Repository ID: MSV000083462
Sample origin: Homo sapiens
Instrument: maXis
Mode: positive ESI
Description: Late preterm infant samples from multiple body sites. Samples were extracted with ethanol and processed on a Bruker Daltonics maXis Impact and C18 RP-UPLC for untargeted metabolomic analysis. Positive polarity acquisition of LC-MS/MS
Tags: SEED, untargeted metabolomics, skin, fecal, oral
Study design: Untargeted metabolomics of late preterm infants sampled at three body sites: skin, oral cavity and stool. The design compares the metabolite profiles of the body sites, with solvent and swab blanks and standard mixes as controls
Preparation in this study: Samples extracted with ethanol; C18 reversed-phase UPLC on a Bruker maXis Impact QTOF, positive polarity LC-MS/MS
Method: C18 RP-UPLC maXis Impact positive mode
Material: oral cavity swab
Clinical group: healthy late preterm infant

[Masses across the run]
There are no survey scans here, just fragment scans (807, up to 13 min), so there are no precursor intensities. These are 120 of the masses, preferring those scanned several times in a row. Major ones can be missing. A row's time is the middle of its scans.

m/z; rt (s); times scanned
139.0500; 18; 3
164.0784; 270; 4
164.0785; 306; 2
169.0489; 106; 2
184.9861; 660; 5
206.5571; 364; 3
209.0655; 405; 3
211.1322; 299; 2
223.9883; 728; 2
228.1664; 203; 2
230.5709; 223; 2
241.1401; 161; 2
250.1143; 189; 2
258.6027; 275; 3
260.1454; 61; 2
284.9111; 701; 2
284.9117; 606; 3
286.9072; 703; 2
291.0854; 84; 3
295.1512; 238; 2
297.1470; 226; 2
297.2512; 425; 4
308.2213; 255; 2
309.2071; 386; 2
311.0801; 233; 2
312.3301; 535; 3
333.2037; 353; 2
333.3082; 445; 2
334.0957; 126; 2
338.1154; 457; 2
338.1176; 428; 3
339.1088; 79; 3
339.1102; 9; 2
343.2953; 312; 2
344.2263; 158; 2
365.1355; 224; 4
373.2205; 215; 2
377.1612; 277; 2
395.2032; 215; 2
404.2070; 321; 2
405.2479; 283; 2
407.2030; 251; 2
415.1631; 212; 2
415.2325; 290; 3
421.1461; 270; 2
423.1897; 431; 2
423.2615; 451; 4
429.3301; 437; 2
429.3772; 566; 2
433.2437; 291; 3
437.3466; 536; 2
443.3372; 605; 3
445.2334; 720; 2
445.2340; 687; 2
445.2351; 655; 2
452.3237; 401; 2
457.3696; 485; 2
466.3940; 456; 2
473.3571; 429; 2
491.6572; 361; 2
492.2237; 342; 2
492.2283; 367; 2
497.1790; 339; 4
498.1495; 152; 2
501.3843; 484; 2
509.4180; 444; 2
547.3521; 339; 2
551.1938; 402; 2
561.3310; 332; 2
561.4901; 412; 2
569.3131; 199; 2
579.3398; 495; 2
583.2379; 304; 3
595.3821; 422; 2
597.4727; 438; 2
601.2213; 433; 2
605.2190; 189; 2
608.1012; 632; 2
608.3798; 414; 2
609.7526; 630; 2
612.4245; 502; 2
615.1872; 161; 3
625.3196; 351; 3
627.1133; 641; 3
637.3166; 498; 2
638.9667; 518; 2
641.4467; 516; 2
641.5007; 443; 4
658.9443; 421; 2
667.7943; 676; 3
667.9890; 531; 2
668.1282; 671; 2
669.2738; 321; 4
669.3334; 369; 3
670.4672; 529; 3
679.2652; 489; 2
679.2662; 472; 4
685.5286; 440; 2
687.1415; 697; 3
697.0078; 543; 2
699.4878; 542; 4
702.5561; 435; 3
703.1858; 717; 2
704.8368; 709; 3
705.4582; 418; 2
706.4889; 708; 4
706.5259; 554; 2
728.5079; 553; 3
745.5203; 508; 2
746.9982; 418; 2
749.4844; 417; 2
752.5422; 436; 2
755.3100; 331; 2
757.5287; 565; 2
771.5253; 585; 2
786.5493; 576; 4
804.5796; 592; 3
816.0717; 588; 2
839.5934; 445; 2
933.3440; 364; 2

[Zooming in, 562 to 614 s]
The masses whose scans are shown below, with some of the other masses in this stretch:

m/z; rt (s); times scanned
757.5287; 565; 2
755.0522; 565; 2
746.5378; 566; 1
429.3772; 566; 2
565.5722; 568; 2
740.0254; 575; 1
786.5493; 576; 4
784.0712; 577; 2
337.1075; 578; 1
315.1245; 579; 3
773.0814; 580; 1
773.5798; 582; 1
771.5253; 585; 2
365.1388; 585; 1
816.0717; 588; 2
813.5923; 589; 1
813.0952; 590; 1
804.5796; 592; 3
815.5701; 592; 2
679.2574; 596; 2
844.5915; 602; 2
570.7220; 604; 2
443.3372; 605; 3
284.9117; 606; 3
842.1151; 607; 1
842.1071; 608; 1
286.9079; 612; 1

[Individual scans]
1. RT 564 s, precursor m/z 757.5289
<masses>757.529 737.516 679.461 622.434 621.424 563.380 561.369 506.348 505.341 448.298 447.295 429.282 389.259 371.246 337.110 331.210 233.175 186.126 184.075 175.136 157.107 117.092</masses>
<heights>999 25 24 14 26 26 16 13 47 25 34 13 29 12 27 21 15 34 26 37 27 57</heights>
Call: Ion formula probably C42H75N2NaO6P+. Another ion of the same compound would help confirm this.
Assigned peaks: 117.092 C6H13O2+; 757.529 C42H75N2NaO6P+ (precursor)

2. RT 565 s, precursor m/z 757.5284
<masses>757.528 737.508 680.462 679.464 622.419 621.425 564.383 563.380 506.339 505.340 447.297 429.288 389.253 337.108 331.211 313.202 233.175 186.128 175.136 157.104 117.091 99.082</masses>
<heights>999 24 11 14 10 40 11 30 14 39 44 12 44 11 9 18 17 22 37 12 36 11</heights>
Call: Ion formula probably C42H75N2NaO6P+. Another ion of the same compound would help confirm this.
Assigned peaks: 99.082 C6H11O+; 117.091 C6H13O2+; 186.128 C13H16N+; 757.528 C42H75N2NaO6P+ (precursor)

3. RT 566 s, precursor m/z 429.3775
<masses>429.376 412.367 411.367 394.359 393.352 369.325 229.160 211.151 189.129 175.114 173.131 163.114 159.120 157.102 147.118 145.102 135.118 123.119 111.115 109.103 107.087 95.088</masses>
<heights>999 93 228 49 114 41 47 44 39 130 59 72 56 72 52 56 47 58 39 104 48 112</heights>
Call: Ion formula probably C29H49O2+.

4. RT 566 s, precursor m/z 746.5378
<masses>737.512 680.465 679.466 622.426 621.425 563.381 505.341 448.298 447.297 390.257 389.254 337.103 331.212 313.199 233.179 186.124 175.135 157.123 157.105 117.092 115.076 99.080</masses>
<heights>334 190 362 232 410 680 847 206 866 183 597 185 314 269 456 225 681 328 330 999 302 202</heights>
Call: Ranked ion formulas (unconfirmed): C40H76NO11+, score 0.08.

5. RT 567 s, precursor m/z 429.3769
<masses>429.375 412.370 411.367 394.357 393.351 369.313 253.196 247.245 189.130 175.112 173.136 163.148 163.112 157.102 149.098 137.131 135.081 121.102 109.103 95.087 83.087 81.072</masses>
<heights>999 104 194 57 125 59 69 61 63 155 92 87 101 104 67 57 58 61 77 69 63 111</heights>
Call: C29H49O2+; most likely C29H48O2 as [M+H]+. No structure assigned. Class: Steroids and steroid derivatives. A better scan would help confirm this.
Ranked candidates for C29H48O2 [M+H]+: CCC(CCC(C)C1CCC2C3C(=O)C=C4CC(O)CCC4(C)C3CCC12C)C(C)C 40%; CCC(CCC(C)C1CCC2C3C(C=O)=C4CC(O)CCC4(C)C3CCC12C)C(C)C 7%; CCC(CCC(C)C1CCC2C3C(=O)C(=O)C4CCCCC4(C)C3CCC12C)C(C)C 4%; 1alpha-Hydroxyvitamin D5, C=C1C(=CC=C2CCCC3(C)C2CCC3C(C)CCC(CC)C(C)C)CC(O)CC1O 3%; other 46%
Assigned peaks: 81.072 C6H9+; 83.087 C6H11+; 95.087 C7H11+; 109.103 C8H13+; 121.102 C9H13+; 135.081 C9H11O+; 137.131 C10H17+; 157.102 C12H13+; 163.112 C11H15O+; 163.148 C12H19+; 175.112 C12H15O+; 369.313 C26H41O+ (C3H8O lost); 393.351 C29H45+ (2 H2O lost); 429.375 C29H49O2+ (precursor)

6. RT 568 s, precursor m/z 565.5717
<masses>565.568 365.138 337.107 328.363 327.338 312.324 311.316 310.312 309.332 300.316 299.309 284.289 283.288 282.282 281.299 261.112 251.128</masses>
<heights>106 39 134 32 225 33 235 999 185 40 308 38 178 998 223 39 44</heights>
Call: [M+H]+ of C36H72N2O2; probably N-[2-(hexadecanoylamino)ethyl]octadecanamide, CCCCCCCCCCCCCCCCCC(=O)NCCNC(=O)CCCCCCCCCCCCCCC or a near isomer. Class: Fatty Acyls.
Assigned peaks: 282.282 C18H36NO+; 310.312 C20H40NO+; 327.338 C20H43N2O+; 565.568 C36H73N2O2+ (precursor)

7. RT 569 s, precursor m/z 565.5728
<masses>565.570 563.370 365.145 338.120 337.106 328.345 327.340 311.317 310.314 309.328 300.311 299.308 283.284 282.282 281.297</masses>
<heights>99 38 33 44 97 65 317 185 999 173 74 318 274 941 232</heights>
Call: Ion formula C36H73N2O2+; adduct and structure open. A better scan would help confirm this. Some main peaks are unassigned, so the spectrum may be mixed.

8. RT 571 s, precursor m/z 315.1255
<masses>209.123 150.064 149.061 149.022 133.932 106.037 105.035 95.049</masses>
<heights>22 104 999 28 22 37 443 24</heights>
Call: [M+H]+ of C18H18O5; probably Diethylene glycol dibenzoate, O=C(OCCOCCOC(=O)c1ccccc1)c1ccccc1 or a near isomer.
Ranked candidates for C18H18O5 [M+H]+: Diethylene glycol dibenzoate, O=C(OCCOCCOC(=O)c1ccccc1)c1ccccc1 45%; other 55%
Assigned peaks: 105.035 C7H5O+; 149.061 C9H9O2+

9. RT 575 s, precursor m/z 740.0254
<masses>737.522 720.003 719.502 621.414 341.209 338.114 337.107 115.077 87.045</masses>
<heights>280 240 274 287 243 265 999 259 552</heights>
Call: Low-mass fragments fit 115.077 C6H11O2+, 87.045 C4H7O2+.

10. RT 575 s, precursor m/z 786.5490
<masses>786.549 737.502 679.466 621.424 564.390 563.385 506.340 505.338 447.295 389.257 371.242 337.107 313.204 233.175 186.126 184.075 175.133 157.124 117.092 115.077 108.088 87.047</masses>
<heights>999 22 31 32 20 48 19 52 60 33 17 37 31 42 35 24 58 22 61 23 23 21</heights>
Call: Tentatively the lipid PC O-36:6 (C44H78NO7P, [M+Na]+). Another ion of the same compound would help confirm this.
Assigned peaks: 115.077 C6H11O2+; 117.092 C6H13O2+; 157.124 C9H17O2+; 175.133 C9H19O3+; 184.075 C12H10NO+; 233.175 C12H25O4+; 786.549 C44H78NNaO7P+ (precursor)

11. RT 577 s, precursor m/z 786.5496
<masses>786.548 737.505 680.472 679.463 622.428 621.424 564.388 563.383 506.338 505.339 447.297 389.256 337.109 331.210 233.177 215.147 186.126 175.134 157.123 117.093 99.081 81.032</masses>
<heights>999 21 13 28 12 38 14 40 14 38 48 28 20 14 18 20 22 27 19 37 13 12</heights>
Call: Tentatively the lipid PC O-36:6 (C44H78NO7P, [M+Na]+). Another ion of the same compound would help confirm this.
Assigned peaks: 99.081 C6H11O+; 157.123 C9H17O2+; 175.134 C9H19O3+; 786.548 C44H78NNaO7P+ (precursor)

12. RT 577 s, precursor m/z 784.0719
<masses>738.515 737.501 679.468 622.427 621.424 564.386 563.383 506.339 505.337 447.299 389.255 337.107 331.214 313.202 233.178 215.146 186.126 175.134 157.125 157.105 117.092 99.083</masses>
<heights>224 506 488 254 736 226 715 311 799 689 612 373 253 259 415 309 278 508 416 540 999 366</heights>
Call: Not annotated.

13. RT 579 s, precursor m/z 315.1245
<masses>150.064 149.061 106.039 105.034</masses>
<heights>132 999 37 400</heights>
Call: [M+H]+ of C18H18O5; probably Diethylene glycol dibenzoate, O=C(OCCOCCOC(=O)c1ccccc1)c1ccccc1 or a near isomer.
Ranked candidates for C18H18O5 [M+H]+: Diethylene glycol dibenzoate, O=C(OCCOCCOC(=O)c1ccccc1)c1ccccc1 45%; other 55%
Assigned peaks: 105.034 C7H5O+; 149.061 C9H9O2+

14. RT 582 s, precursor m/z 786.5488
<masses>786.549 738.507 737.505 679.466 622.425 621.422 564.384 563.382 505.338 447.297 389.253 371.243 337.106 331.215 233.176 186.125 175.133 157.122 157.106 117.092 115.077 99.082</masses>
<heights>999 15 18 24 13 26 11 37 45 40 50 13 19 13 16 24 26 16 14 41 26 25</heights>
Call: Ion formula probably C44H78NNaO7P+. Another ion of the same compound would help confirm this.
Assigned peaks: 99.082 C6H11O+; 115.077 C6H11O2+; 117.092 C6H13O2+; 157.122 C9H17O2+; 175.133 C9H19O3+; 186.125 C11H17NNa+; 233.176 C12H25O4+

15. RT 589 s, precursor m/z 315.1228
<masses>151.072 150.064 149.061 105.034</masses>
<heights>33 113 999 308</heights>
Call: [M+H]+ of C18H18O5; probably Diethylene glycol dibenzoate, O=C(OCCOCCOC(=O)c1ccccc1)c1ccccc1 or a near isomer.
Ranked candidates for C18H18O5 [M+H]+: Diethylene glycol dibenzoate, O=C(OCCOCCOC(=O)c1ccccc1)c1ccccc1 42%; other 58%
Assigned peaks: 105.034 C7H5O+; 149.061 C9H9O2+

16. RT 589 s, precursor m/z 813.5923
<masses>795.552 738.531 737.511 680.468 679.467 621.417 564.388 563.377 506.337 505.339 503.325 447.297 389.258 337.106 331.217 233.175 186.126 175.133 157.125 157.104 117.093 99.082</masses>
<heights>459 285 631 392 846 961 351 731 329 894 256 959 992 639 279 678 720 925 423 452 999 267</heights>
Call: Low-mass fragments fit 117.093 C6H13O2+, 99.082 C6H11O+.

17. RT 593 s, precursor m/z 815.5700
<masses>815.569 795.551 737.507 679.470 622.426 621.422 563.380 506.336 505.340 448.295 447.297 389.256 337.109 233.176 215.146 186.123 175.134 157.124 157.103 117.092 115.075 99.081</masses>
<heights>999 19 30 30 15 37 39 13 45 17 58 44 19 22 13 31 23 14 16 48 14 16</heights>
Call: Low-mass fragments fit 157.124 C9H17O2+.

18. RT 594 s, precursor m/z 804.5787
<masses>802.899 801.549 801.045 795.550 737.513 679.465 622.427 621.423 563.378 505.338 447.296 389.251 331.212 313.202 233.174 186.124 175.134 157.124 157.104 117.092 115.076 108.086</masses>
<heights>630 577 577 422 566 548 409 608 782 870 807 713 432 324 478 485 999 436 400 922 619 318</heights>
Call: Low-mass fragments fit 157.124 C9H17O2+.

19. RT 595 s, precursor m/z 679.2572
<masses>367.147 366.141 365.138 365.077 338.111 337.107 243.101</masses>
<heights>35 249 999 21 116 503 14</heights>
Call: Ranked ion formulas (unconfirmed): C33H43O15+, score 0.33; C31H44NaO15+, score 0.09.

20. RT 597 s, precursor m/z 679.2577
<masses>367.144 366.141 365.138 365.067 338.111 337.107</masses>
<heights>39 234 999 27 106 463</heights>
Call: Ranked ion formulas (unconfirmed): C33H43O15+, score 0.29; C40H39O10+, score 0.18.

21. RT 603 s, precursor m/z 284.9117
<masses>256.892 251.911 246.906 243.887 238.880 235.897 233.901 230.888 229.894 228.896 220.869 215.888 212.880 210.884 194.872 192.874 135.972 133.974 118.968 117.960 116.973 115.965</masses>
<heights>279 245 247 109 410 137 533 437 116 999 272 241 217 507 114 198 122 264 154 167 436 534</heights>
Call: Reads as inorganic or metal-containing ion.

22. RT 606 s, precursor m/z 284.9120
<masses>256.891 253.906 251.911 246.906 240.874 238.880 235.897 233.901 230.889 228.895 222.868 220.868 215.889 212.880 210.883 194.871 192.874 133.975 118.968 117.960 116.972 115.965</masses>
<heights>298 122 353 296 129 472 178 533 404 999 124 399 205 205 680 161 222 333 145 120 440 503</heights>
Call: Reads as inorganic or metal-containing ion.

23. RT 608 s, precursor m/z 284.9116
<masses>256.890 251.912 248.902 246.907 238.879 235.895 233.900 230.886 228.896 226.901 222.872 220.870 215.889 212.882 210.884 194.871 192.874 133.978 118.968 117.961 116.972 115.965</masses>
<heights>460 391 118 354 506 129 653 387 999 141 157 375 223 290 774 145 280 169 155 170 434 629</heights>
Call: Reads as inorganic or metal-containing ion.

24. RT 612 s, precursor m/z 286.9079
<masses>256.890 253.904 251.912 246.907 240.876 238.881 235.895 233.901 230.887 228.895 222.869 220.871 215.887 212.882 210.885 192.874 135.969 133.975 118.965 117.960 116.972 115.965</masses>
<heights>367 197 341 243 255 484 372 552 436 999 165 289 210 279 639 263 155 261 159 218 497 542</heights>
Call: Reads as inorganic or metal-containing ion.

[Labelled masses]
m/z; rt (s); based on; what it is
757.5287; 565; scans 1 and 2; tentatively C42H75N2NaO6P+
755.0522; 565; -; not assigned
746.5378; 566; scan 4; not assigned
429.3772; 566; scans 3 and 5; probably C29H48O2 [M+H]+
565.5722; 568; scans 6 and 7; likely N-[2-(hexadecanoylamino)ethyl]octadecanamide or an isomer, C36H72N2O2 [M+H]+, usually a lab contaminant
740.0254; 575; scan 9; not assigned
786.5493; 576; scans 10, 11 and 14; tentatively PC O-36:6, C44H78NO7P [M+Na]+
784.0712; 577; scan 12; not assigned
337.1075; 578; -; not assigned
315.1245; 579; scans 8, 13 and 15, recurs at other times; likely Diethylene glycol dibenzoate or an isomer, C18H18O5 [M+H]+, usually a lab contaminant (perhaps background, or a peak's tail)
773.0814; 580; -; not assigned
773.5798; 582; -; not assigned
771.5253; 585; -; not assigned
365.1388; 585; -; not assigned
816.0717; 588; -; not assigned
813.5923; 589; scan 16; not assigned
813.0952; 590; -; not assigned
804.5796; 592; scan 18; not assigned
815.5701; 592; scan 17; not assigned
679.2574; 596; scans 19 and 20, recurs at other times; not assigned (perhaps background, or a peak's tail)
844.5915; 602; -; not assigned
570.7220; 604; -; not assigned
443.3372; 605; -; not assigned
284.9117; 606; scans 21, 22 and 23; probably an inorganic or metal-containing ion
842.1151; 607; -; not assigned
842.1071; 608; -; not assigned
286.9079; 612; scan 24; probably an inorganic or metal-containing ion